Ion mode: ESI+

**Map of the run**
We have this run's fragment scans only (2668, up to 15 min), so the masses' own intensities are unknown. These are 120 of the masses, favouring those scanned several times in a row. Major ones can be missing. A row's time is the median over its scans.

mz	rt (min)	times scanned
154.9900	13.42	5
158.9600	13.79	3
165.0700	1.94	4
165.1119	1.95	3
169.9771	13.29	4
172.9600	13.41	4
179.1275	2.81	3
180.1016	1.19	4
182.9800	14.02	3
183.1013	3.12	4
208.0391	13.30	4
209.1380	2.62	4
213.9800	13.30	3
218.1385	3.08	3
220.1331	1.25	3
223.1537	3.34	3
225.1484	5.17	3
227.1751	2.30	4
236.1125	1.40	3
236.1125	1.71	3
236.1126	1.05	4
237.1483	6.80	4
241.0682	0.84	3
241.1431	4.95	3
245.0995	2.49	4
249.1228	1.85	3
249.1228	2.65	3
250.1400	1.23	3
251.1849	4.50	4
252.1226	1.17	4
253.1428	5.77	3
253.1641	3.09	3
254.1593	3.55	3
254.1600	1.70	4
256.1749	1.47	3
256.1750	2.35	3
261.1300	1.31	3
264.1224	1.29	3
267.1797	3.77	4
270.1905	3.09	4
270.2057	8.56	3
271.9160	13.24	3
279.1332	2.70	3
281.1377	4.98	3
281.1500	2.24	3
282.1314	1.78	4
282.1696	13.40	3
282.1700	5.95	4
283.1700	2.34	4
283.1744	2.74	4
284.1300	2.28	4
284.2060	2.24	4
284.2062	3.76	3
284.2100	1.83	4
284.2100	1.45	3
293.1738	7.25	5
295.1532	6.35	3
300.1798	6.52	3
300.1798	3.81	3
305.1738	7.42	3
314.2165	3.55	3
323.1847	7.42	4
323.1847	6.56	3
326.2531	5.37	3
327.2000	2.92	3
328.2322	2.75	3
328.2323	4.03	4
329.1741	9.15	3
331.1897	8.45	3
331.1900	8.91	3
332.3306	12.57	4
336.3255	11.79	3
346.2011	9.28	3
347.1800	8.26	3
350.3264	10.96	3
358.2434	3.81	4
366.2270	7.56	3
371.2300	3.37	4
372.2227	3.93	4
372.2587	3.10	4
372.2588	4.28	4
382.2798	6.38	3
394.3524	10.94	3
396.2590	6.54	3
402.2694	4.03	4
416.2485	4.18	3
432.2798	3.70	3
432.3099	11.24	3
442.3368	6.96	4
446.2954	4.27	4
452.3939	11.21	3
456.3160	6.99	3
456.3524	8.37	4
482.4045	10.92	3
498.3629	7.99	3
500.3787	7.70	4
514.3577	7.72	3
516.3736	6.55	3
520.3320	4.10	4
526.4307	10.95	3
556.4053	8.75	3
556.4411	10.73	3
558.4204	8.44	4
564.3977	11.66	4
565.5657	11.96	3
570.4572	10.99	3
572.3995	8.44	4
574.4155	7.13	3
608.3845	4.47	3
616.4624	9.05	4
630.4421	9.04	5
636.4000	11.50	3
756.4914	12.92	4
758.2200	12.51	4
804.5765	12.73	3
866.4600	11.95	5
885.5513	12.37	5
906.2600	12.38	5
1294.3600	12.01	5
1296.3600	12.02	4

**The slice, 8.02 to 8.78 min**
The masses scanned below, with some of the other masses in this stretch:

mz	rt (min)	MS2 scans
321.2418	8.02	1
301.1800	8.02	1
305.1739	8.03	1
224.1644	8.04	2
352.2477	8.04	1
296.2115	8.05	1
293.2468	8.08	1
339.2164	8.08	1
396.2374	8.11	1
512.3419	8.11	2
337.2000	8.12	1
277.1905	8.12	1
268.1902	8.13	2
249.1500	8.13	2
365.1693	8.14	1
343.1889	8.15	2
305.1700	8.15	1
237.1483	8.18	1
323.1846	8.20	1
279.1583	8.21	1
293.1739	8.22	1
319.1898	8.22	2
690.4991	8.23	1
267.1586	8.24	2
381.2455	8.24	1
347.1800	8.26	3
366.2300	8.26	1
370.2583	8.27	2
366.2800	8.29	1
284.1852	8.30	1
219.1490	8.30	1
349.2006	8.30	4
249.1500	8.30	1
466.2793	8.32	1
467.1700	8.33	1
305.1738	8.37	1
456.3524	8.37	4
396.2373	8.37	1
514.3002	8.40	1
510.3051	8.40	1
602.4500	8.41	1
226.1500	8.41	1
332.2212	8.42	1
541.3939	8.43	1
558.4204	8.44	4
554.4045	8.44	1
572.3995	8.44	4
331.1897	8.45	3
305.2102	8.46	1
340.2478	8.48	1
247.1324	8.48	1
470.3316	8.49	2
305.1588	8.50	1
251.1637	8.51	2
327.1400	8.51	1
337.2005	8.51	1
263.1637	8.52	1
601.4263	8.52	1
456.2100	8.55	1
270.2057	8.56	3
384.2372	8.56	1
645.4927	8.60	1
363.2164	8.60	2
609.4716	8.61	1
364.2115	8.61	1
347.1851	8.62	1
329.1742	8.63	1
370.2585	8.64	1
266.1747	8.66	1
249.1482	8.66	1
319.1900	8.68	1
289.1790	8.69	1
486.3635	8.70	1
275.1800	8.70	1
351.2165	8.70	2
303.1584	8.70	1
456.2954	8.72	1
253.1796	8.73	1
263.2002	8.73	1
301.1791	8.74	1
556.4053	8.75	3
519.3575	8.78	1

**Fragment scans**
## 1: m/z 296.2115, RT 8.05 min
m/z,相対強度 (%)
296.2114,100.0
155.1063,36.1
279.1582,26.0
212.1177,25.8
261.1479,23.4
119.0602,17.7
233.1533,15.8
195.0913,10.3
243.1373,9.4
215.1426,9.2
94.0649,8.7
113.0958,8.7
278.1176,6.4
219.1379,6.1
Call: Likely formula C19H25N3 ([M+H]+, ion C19H26N3+).

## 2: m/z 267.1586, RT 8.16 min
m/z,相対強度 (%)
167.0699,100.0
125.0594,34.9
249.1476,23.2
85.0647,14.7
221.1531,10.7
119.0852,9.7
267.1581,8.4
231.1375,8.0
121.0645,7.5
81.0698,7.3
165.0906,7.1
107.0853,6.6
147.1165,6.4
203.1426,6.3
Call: Composition C15H23O4+; not identified further. Confidence 1.00.
Annotated peaks:
81.0698 C6H9+
85.0647 C5H9O+
107.0853 C8H11+
119.0852 C9H11+
121.0645 C8H9O+
125.0594 C7H9O2+
147.1165 C11H15+
165.0906 C10H13O2+
167.0699 C9H11O3+
203.1426 C14H19O+
221.1531 C14H21O2+
231.1375 C15H19O2+
249.1476 C15H21O3+
267.1581 C15H23O4+ precursor

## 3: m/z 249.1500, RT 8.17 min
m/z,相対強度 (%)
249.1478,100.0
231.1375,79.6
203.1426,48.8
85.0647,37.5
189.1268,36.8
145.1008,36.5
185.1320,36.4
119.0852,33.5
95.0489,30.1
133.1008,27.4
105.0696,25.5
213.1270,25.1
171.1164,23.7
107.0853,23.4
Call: Composition C15H21O3+; not identified further. Confidence 0.92.
Candidates for C15H20O3 [M+H]+, with the chance of each:
Damsin, C=C1C(=O)OC2C1CCC(C)C1CCC(=O)C12C, p=9%
parthenolide, C=C1C(=O)OC2C1CCC(C)=CCCC1(C)OC21, p=8%
other, p=83%
Annotated peaks:
85.0647 C5H9O+
95.0489 C6H7O+
105.0696 C8H9+
107.0853 C8H11+
119.0852 C9H11+
171.1164 C13H15+
185.1320 C14H17+
189.1268 C13H17O+
203.1426 C14H19O+
213.1270 C15H17O+
231.1375 C15H19O2+
249.1478 C15H21O3+ precursor

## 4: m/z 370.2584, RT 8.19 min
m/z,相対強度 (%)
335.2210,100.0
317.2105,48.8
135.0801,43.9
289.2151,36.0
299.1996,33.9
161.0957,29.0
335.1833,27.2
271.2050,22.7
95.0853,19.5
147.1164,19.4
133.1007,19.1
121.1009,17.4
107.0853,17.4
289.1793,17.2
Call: Likely formula C20H32O5 ([M+NH4]+, ion C20H36NO5+). Confidence 0.96.
Annotated peaks:
95.0853 C7H11+
107.0853 C8H11+
135.0801 C9H11O+
147.1164 C11H15+
161.0957 C11H13O+
271.2050 C19H27O+
289.1793 C18H25O3+
289.2151 C19H29O2+
299.1996 C20H27O2+
317.2105 C20H29O3+
335.2210 C20H31O4+

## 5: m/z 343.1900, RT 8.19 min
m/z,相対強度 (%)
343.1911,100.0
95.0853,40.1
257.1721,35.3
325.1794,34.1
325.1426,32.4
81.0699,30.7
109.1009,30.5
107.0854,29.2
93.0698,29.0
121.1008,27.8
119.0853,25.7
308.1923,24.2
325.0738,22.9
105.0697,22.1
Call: Composition C21H27O4+; not identified further. Confidence 0.92.
Annotated peaks:
81.0699 C6H9+
93.0698 C7H9+
95.0853 C7H11+
105.0697 C8H9+
107.0854 C8H11+
109.1009 C8H13+
119.0853 C9H11+
325.1794 C21H25O3+
343.1911 C21H27O4+ precursor

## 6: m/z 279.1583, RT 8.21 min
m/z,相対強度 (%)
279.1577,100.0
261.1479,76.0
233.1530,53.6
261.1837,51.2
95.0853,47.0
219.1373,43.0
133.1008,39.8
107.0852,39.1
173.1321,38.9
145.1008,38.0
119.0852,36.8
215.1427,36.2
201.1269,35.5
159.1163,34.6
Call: Likely formula C16H22O4 ([M+H]+, ion C16H23O4+). This scan alone may not settle the call. Confidence 0.77.
Annotated peaks:
95.0853 C7H11+
107.0852 C8H11+
119.0852 C9H11+
159.1163 C12H15+
173.1321 C13H17+
201.1269 C14H17O+
215.1427 C15H19O+
219.1373 C14H19O2+
233.1530 C15H21O2+
261.1479 C16H21O3+
279.1577 C16H23O4+ precursor

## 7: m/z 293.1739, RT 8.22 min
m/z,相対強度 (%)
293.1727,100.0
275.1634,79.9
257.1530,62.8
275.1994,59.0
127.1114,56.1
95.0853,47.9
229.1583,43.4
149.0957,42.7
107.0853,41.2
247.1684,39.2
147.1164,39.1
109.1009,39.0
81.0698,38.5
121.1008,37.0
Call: Composition C17H25O4+; not identified further. Confidence 0.98.
Annotated peaks:
81.0698 C6H9+
95.0853 C7H11+
107.0853 C8H11+
109.1009 C8H13+
127.1114 C8H15O+
147.1164 C11H15+
149.0957 C10H13O+
229.1583 C16H21O+
247.1684 C16H23O2+
257.1530 C17H21O2+
275.1634 C17H23O3+
293.1727 C17H25O4+ precursor

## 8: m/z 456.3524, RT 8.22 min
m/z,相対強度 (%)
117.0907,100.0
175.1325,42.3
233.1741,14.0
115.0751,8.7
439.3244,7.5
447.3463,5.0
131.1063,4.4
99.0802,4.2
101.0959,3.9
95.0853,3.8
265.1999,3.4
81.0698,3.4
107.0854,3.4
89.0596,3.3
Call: Likely formula C22H46O8 ([M+NH4]+, ion C22H50NO8+). Confidence 0.99. Likely class: Organooxygen compounds.
Annotated peaks:
99.0802 C6H11O+
115.0751 C6H11O2+
117.0907 C6H13O2+
131.1063 C7H15O2+
175.1325 C9H19O3+
233.1741 C12H25O4+
439.3244 C22H47O8+

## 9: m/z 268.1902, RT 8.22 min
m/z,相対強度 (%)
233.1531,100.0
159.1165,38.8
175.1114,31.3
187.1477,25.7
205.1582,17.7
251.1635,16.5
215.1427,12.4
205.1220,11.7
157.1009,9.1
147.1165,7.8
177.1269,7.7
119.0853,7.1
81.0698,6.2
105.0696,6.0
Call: Likely formula C15H22O3 ([M+NH4]+, ion C15H26NO3+). Confidence 0.98. Likely class: Prenol lipids.
Annotated peaks:
81.0698 C6H9+
105.0696 C8H9+
119.0853 C9H11+
147.1165 C11H15+
157.1009 C12H13+
159.1165 C12H15+
175.1114 C12H15O+
177.1269 C12H17O+
187.1477 C14H19+
205.1220 C13H17O2+
205.1582 C14H21O+
215.1427 C15H19O+
233.1531 C15H21O2+
251.1635 C15H23O3+

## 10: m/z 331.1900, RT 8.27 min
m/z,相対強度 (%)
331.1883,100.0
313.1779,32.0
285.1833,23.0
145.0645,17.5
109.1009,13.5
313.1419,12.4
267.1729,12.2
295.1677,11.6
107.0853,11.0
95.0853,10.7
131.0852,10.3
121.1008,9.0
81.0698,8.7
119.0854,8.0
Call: Composition C20H27O4+; not identified further. Confidence 0.99.
Annotated peaks:
81.0698 C6H9+
95.0853 C7H11+
107.0853 C8H11+
109.1009 C8H13+
119.0854 C9H11+
131.0852 C10H11+
145.0645 C10H9O+
267.1729 C19H23O+
285.1833 C19H25O2+
295.1677 C20H23O2+
313.1779 C20H25O3+
331.1883 C20H27O4+ precursor

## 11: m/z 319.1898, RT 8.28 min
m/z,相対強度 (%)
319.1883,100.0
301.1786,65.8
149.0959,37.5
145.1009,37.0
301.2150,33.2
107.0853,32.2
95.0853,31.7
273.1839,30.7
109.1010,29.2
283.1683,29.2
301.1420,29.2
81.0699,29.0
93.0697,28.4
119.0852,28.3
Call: Composition C19H27O4+; not identified further. Confidence 1.00.
Annotated peaks:
81.0699 C6H9+
93.0697 C7H9+
95.0853 C7H11+
107.0853 C8H11+
109.1010 C8H13+
119.0852 C9H11+
149.0959 C10H13O+
273.1839 C18H25O2+
283.1683 C19H23O2+
301.1786 C19H25O3+
319.1883 C19H27O4+ precursor

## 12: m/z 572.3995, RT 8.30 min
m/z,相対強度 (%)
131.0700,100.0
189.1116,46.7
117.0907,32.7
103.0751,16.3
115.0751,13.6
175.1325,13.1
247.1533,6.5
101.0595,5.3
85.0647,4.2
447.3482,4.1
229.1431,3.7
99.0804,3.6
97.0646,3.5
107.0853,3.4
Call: Likely formula C27H54O11 ([M+NH4]+, ion C27H58NO11+). Confidence 0.95. Likely class: Organooxygen compounds.
Candidates for C27H54O11 [M+NH4]+, with the chance of each:
CC(O)COC(C)COC(C)COC(C)COC(C)COC(C)COC(C)COC(C)COC(C)C(=O)O (in silico), p=21%
CC(O)COC(C)COC(C)COC(C)C(=O)OC(C)COC(C)COC(C)COC(C)COC(C)CO, p=6%
CC(O)COC(C)COC(C)COC(C)COC(C)COC(C)COC(C)COC(C)COCCC(=O)O, p=4%
other, p=69%
Annotated peaks:
85.0647 C5H9O+
101.0595 C5H9O2+
103.0751 C5H11O2+
115.0751 C6H11O2+
117.0907 C6H13O2+
131.0700 C6H11O3+
175.1325 C9H19O3+
189.1116 C9H17O4+
247.1533 C12H23O5+

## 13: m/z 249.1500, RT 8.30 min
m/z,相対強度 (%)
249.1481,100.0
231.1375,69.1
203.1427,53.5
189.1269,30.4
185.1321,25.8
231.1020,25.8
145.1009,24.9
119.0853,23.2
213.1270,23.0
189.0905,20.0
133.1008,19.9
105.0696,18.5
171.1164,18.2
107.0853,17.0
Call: Composition C15H21O3+; not identified further. Confidence 0.92.
Candidates for C15H20O3 [M+H]+, with the chance of each:
Damsin, C=C1C(=O)OC2C1CCC(C)C1CCC(=O)C12C, p=9%
parthenolide, C=C1C(=O)OC2C1CCC(C)=CCCC1(C)OC21, p=8%
other, p=83%
Annotated peaks:
105.0696 C8H9+
107.0853 C8H11+
119.0853 C9H11+
171.1164 C13H15+
185.1321 C14H17+
189.0905 C12H13O2+
189.1269 C13H17O+
203.1427 C14H19O+
213.1270 C15H17O+
231.1375 C15H19O2+
249.1481 C15H21O3+ precursor

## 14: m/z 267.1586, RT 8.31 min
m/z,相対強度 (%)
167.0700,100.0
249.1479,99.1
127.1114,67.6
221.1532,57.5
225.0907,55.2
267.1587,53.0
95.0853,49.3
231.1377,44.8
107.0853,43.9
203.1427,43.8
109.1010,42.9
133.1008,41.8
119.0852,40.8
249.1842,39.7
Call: Composition C15H23O4+; not identified further. Confidence 0.99.
Annotated peaks:
95.0853 C7H11+
107.0853 C8H11+
109.1010 C8H13+
119.0852 C9H11+
127.1114 C8H15O+
167.0700 C9H11O3+
203.1427 C14H19O+
221.1532 C14H21O2+
231.1377 C15H19O2+
249.1479 C15H21O3+
267.1587 C15H23O4+ precursor

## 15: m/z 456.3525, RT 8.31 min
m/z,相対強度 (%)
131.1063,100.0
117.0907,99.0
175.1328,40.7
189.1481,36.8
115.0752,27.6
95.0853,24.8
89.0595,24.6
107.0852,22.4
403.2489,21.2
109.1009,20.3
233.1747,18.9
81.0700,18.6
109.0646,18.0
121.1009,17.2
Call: Likely formula C22H46O8 ([M+NH4]+, ion C22H50NO8+). Confidence 0.97.
Candidates for C22H46O8 [M+NH4]+, with the chance of each:
COCC(C)OCC(C)OCC(C)OCC(C)OCC(C)OCC(C)OCC(C)O, p=13%
COC(C)COC(C)COC(C)COC(C)COC(C)COC(C)COC(C)CO, p=7%
other, p=80%
Annotated peaks:
81.0700 C6H9+
89.0595 C4H9O2+
95.0853 C7H11+
107.0852 C8H11+
109.0646 C7H9O+
109.1009 C8H13+
115.0752 C6H11O2+
117.0907 C6H13O2+
131.1063 C7H15O2+
175.1328 C9H19O3+
189.1481 C10H21O3+
233.1747 C12H25O4+

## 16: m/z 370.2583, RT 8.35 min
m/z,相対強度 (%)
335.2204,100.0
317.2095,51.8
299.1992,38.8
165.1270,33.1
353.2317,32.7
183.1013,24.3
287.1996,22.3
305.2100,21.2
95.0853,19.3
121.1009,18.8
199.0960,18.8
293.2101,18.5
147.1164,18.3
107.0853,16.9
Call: Likely formula C20H32O5 ([M+NH4]+, ion C20H36NO5+). Confidence 0.99.
Annotated peaks:
95.0853 C7H11+
107.0853 C8H11+
147.1164 C11H15+
165.1270 C11H17O+
183.1013 C10H15O3+
199.0960 C10H15O4+
287.1996 C19H27O2+
293.2101 C18H29O3+
299.1992 C20H27O2+
305.2100 C19H29O3+
317.2095 C20H29O3+
335.2204 C20H31O4+
353.2317 C20H33O5+

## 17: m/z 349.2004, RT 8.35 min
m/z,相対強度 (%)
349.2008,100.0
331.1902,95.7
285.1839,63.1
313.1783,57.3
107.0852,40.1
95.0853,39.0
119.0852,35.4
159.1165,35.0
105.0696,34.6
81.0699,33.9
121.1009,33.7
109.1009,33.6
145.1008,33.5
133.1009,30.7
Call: Likely formula C20H28O5 ([M+H]+, ion C20H29O5+). Confidence 0.87.
Annotated peaks:
81.0699 C6H9+
95.0853 C7H11+
105.0696 C8H9+
107.0852 C8H11+
109.1009 C8H13+
119.0852 C9H11+
159.1165 C12H15+
285.1839 C19H25O2+
313.1783 C20H25O3+
331.1902 C20H27O4+
349.2008 C20H29O5+ precursor

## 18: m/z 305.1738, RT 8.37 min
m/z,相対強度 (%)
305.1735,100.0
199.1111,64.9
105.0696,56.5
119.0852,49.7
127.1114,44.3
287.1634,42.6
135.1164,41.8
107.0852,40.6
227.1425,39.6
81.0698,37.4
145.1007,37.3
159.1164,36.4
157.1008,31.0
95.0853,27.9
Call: Composition C18H25O4+; not identified further. Confidence 0.99.
Annotated peaks:
81.0698 C6H9+
95.0853 C7H11+
105.0696 C8H9+
107.0852 C8H11+
119.0852 C9H11+
127.1114 C8H15O+
135.1164 C10H15+
157.1008 C12H13+
159.1164 C12H15+
199.1111 C14H15O+
227.1425 C16H19O+
287.1634 C18H23O3+
305.1735 C18H25O4+ precursor

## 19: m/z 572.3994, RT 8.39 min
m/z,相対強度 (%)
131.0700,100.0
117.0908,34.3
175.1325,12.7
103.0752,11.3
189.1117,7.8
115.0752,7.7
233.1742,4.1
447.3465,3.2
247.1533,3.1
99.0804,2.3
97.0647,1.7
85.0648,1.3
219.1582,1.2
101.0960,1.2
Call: Likely formula C27H54O11 ([M+NH4]+, ion C27H58NO11+). Confidence 0.99. Likely class: Organooxygen compounds.
Candidates for C27H54O11 [M+NH4]+, with the chance of each:
CC(O)COC(C)COC(C)COC(C)COC(C)COC(C)COC(C)COC(C)COC(C)C(=O)O (in silico), p=21%
CC(O)COC(C)COC(C)COC(C)C(=O)OC(C)COC(C)COC(C)COC(C)COC(C)CO, p=6%
CC(O)COC(C)COC(C)COC(C)COC(C)COC(C)COC(C)COC(C)COCCC(=O)O, p=4%
other, p=69%
Annotated peaks:
103.0752 C5H11O2+
115.0752 C6H11O2+
117.0908 C6H13O2+
131.0700 C6H11O3+
175.1325 C9H19O3+
189.1117 C9H17O4+
233.1742 C12H25O4+

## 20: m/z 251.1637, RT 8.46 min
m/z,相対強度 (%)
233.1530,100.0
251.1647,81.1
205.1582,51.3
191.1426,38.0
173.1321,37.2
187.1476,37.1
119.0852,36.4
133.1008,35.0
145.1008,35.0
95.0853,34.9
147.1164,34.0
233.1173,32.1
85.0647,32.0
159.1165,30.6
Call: Likely formula C15H22O3 ([M+H]+, ion C15H23O3+). Confidence 0.89.
Annotated peaks:
85.0647 C5H9O+
95.0853 C7H11+
119.0852 C9H11+
147.1164 C11H15+
159.1165 C12H15+
173.1321 C13H17+
187.1476 C14H19+
191.1426 C13H19O+
205.1582 C14H21O+
233.1530 C15H21O2+
251.1647 C15H23O3+ precursor

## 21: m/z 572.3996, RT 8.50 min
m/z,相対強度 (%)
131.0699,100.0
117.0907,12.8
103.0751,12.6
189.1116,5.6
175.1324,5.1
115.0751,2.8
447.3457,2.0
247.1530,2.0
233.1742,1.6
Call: Likely formula C27H54O11 ([M+NH4]+, ion C27H58NO11+). Confidence 0.99.
Candidates for C27H54O11 [M+NH4]+, with the chance of each:
CC(O)COC(C)COC(C)COC(C)COC(C)COC(C)COC(C)COC(C)COC(C)C(=O)O (in silico), p=21%
CC(O)COC(C)COC(C)COC(C)C(=O)OC(C)COC(C)COC(C)COC(C)COC(C)CO, p=6%
CC(O)COC(C)COC(C)COC(C)COC(C)COC(C)COC(C)COC(C)COCCC(=O)O, p=4%
other, p=69%
Annotated peaks:
103.0751 C5H11O2+
117.0907 C6H13O2+
131.0699 C6H11O3+
175.1324 C9H19O3+
189.1116 C9H17O4+

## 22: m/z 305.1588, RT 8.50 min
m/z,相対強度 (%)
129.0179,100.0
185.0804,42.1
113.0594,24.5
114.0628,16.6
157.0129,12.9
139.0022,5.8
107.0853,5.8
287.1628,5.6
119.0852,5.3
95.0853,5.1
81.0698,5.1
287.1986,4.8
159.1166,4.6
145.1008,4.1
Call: [M+H]+ of C14H24O7; a weak lead is 1,3-Dibutyl citrate, CCCCOC(=O)CC(O)(CC(=O)OCCCC)C(=O)O or something close to it. Confidence 0.50.
Annotated peaks:
81.0698 C6H9+
95.0853 C7H11+
107.0853 C8H11+
113.0594 C6H9O2+
119.0852 C9H11+
129.0179 C5H5O4+
157.0129 C6H5O5+
159.1166 C12H15+
185.0804 C9H13O4+

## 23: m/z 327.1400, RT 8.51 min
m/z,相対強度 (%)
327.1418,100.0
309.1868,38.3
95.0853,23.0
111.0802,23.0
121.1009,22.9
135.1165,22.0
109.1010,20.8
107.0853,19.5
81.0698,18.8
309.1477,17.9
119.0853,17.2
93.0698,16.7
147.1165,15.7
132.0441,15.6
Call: Appears at about the same time as scan 22, and the two masses fit one molecule, C14H24O7, as [M+H]+ there and [M+Na]+ here. That would make the ion C14H24NaO7+.
Annotated peaks:
81.0698 C6H9+
93.0698 C7H9+
95.0853 C7H11+
107.0853 C8H11+
109.1010 C8H13+
111.0802 C7H11O+
119.0853 C9H11+
135.1165 C10H15+
147.1165 C11H15+
327.1418 C14H24NaO7+ precursor

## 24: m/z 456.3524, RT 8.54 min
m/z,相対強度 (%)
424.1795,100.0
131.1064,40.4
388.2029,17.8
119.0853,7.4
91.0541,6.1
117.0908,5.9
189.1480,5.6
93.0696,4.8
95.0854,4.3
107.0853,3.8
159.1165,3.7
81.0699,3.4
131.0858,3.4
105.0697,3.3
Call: Likely formula C22H46O8 ([M+NH4]+, ion C22H50NO8+). Some main peaks are unassigned, so the spectrum may be mixed.

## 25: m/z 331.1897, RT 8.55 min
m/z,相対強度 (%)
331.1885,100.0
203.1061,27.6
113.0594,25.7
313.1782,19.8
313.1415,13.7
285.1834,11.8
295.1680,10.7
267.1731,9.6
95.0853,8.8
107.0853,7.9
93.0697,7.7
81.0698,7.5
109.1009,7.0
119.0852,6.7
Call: Composition C20H27O4+; not identified further. Confidence 1.00.
Annotated peaks:
81.0698 C6H9+
93.0697 C7H9+
95.0853 C7H11+
107.0853 C8H11+
109.1009 C8H13+
113.0594 C6H9O2+
119.0852 C9H11+
203.1061 C13H15O2+
267.1731 C19H23O+
285.1834 C19H25O2+
295.1680 C20H23O2+
313.1782 C20H25O3+
331.1885 C20H27O4+ precursor

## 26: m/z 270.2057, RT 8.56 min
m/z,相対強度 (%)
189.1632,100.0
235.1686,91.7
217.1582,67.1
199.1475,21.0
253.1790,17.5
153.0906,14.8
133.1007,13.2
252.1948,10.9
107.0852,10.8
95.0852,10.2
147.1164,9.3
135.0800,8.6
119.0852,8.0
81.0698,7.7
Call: Likely formula C15H24O3 ([M+NH4]+, ion C15H28NO3+). Confidence 0.98.
Annotated peaks:
81.0698 C6H9+
95.0852 C7H11+
107.0852 C8H11+
119.0852 C9H11+
135.0800 C9H11O+
147.1164 C11H15+
153.0906 C9H13O2+
189.1632 C14H21+
199.1475 C15H19+
217.1582 C15H21O+
235.1686 C15H23O2+
252.1948 C15H26NO2+
253.1790 C15H25O3+

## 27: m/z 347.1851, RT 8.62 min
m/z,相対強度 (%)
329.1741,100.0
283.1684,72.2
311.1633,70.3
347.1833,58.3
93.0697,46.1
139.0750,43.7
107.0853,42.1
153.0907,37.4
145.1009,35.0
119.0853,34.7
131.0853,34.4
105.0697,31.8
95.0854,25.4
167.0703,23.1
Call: Composition C20H27O5+; not identified further. Confidence 1.00.
Annotated peaks:
93.0697 C7H9+
95.0854 C7H11+
105.0697 C8H9+
107.0853 C8H11+
119.0853 C9H11+
131.0853 C10H11+
139.0750 C8H11O2+
153.0907 C9H13O2+
167.0703 C9H11O3+
283.1684 C19H23O2+
311.1633 C20H23O3+
329.1741 C20H25O4+
347.1833 C20H27O5+ precursor

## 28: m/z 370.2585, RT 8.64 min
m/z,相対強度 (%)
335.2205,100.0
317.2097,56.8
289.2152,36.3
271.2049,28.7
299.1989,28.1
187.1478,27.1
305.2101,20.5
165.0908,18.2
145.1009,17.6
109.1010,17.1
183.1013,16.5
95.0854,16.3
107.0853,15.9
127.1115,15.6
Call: Likely formula C20H32O5 ([M+NH4]+, ion C20H36NO5+). Confidence 0.98.
Annotated peaks:
95.0854 C7H11+
107.0853 C8H11+
109.1010 C8H13+
127.1115 C8H15O+
165.0908 C10H13O2+
183.1013 C10H15O3+
187.1478 C14H19+
271.2049 C19H27O+
289.2152 C19H29O2+
299.1989 C20H27O2+
305.2101 C19H29O3+
317.2097 C20H29O3+
335.2205 C20H31O4+

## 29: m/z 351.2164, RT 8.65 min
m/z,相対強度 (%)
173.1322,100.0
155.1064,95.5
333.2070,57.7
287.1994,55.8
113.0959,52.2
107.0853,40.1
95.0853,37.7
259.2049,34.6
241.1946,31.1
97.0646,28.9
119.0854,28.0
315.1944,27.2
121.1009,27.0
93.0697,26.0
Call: Composition C20H31O5+; not identified further. Confidence 1.00.
Annotated peaks:
93.0697 C7H9+
95.0853 C7H11+
97.0646 C6H9O+
107.0853 C8H11+
113.0959 C7H13O+
119.0854 C9H11+
155.1064 C9H15O2+
173.1322 C13H17+
241.1946 C18H25+
259.2049 C18H27O+
287.1994 C19H27O2+
315.1944 C20H27O3+

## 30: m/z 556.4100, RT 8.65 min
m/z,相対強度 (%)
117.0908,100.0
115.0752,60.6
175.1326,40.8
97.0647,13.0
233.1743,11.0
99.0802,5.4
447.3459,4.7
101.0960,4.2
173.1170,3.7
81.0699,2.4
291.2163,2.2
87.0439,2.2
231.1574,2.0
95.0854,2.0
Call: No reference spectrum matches. No formula scored well. Small ions: 117.0908 C6H13O2+, 115.0752 C6H11O2+, 99.0802 C6H11O+, 97.0647 C6H9O+.

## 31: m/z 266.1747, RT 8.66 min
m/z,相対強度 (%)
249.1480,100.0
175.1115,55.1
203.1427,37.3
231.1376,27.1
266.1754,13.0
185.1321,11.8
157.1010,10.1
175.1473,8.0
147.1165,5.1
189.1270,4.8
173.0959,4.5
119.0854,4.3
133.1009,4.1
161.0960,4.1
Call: Likely formula C15H20O3 ([M+NH4]+, ion C15H24NO3+). Confidence 0.98.
Annotated peaks:
119.0854 C9H11+
147.1165 C11H15+
157.1010 C12H13+
161.0960 C11H13O+
173.0959 C12H13O+
175.1115 C12H15O+
175.1473 C13H19+
185.1321 C14H17+
189.1270 C13H17O+
203.1427 C14H19O+
231.1376 C15H19O2+
249.1480 C15H21O3+
266.1754 C15H24NO3+ precursor

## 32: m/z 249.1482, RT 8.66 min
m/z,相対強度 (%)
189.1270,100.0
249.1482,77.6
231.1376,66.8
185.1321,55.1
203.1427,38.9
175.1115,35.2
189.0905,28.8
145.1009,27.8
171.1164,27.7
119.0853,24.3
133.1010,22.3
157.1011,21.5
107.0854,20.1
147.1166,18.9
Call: Composition C15H21O3+; not identified further. Confidence 1.00.
Annotated peaks:
107.0854 C8H11+
119.0853 C9H11+
147.1166 C11H15+
157.1011 C12H13+
171.1164 C13H15+
175.1115 C12H15O+
185.1321 C14H17+
189.0905 C12H13O2+
189.1270 C13H17O+
203.1427 C14H19O+
231.1376 C15H19O2+
249.1482 C15H21O3+ precursor

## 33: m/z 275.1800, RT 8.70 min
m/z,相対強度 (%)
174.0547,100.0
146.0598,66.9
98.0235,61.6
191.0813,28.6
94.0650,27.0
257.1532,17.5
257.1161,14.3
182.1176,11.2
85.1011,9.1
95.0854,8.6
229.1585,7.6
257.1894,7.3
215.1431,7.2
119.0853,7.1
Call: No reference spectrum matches. No formula scored well. Small ions: 119.0853 C9H11+, 95.0854 C7H11+, 85.1011 C6H13+.

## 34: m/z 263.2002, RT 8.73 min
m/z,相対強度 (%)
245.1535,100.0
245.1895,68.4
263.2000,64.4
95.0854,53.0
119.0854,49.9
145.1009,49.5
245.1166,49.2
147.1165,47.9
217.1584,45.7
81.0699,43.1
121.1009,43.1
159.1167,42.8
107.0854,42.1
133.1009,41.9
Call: Composition C17H27O2+; not identified further. Confidence 1.00.
Annotated peaks:
81.0699 C6H9+
95.0854 C7H11+
107.0854 C8H11+
119.0854 C9H11+
147.1165 C11H15+
159.1167 C12H15+
217.1584 C15H21O+
245.1895 C17H25O+
263.2000 C17H27O2+ precursor

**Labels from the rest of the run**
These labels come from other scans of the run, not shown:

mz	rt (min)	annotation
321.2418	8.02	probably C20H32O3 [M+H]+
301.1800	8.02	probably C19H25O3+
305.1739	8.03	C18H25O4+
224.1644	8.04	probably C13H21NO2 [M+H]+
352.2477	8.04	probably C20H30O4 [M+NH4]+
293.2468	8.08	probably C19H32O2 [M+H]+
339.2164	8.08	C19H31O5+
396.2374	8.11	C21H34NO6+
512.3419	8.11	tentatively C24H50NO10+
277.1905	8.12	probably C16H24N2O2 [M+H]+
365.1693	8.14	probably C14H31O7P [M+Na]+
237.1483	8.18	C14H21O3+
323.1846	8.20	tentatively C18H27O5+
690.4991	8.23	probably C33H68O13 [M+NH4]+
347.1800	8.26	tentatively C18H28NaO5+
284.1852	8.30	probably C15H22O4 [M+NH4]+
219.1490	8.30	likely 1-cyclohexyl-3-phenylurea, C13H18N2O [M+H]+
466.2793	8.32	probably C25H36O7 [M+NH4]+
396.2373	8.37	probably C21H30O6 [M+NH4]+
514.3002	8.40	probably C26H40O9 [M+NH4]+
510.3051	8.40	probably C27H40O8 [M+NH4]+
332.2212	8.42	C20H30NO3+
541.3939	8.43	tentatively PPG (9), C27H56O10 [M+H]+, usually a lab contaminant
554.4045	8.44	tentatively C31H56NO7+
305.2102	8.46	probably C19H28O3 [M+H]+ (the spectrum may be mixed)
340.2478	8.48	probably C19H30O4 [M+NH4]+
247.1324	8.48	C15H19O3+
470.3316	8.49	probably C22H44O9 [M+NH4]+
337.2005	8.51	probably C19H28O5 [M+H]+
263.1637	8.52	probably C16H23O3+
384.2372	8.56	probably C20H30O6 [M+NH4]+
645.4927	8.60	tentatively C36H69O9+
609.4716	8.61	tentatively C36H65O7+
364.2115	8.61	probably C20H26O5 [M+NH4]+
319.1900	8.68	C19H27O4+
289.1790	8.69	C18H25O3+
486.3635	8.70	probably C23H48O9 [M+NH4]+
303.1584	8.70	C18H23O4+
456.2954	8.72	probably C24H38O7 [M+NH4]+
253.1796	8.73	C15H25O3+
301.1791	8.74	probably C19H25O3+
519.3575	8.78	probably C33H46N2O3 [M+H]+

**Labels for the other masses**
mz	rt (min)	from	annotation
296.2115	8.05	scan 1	probably C19H25N3 [M+H]+
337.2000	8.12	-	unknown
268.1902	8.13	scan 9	probably C15H22O3 [M+NH4]+
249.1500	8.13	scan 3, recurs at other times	C15H21O3+ (perhaps background, or a peak's tail)
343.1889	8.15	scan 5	C21H27O4+
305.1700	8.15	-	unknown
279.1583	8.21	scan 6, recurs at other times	probably C16H22O4 [M+H]+ (perhaps background, or a peak's tail)
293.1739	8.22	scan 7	C17H25O4+
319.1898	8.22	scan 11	C19H27O4+
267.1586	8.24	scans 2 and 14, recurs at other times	C15H23O4+ (perhaps background, or a peak's tail)
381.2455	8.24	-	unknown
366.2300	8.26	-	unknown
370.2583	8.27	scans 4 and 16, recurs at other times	probably C20H32O5 [M+NH4]+ (perhaps background, or a peak's tail)
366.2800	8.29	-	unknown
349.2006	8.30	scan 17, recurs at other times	probably C20H28O5 [M+H]+ (perhaps background, or a peak's tail)
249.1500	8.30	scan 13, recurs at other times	C15H21O3+ (perhaps background, or a peak's tail)
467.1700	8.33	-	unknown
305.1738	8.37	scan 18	C18H25O4+
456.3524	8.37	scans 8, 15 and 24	probably C22H46O8 [M+NH4]+
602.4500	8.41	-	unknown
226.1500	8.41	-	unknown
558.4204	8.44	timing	probably [M+NH4]+ of the molecule that gives 541.3939 (tentatively PPG (9)), usually a lab contaminant
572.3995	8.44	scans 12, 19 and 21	probably C27H54O11 [M+NH4]+
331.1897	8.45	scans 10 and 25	C20H27O4+
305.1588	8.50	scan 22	tentatively 1,3-Dibutyl citrate or an isomer, C14H24O7 [M+H]+, usually a lab contaminant
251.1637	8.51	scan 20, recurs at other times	probably C15H22O3 [M+H]+ (perhaps background, or a peak's tail)
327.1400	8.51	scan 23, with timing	probably [M+Na]+ of the molecule that gives 305.1588 (tentatively 1,3-Dibutyl citrate or an isomer), usually a lab contaminant
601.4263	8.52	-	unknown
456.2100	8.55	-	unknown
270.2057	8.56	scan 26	probably C15H24O3 [M+NH4]+
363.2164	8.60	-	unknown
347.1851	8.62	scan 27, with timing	probably [M+H]+ of the molecule that gives 364.2115 (C20H26O5)
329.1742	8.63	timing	probably [M+H-H2O]+ of the molecule that gives 364.2115 (C20H26O5)
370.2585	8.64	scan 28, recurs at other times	probably C20H32O5 [M+NH4]+ (perhaps background, or a peak's tail)
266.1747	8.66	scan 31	probably C15H20O3 [M+NH4]+
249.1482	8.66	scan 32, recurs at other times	C15H21O3+ (perhaps background, or a peak's tail)
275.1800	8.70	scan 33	unknown
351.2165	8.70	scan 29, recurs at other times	C20H31O5+ (perhaps background, or a peak's tail)
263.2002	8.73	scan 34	C17H27O2+
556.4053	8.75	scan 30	unknown

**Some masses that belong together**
- At 8.43 min, 2 masses probably come from one molecule, tentatively PPG (9) (C27H56O10), usually a lab contaminant: 541.3939 [M+H]+ and 558.4204 [M+NH4]+.
- At 8.50 min, 2 masses probably come from one molecule, tentatively 1,3-Dibutyl citrate or an isomer (C14H24O7), usually a lab contaminant: 305.1588 [M+H]+ and 327.1400 [M+Na]+.
- At 8.61 min, 3 masses probably come from one molecule, C20H26O5: 364.2115 [M+NH4]+, 347.1851 [M+H]+ and 329.1742 [M+H-H2O]+.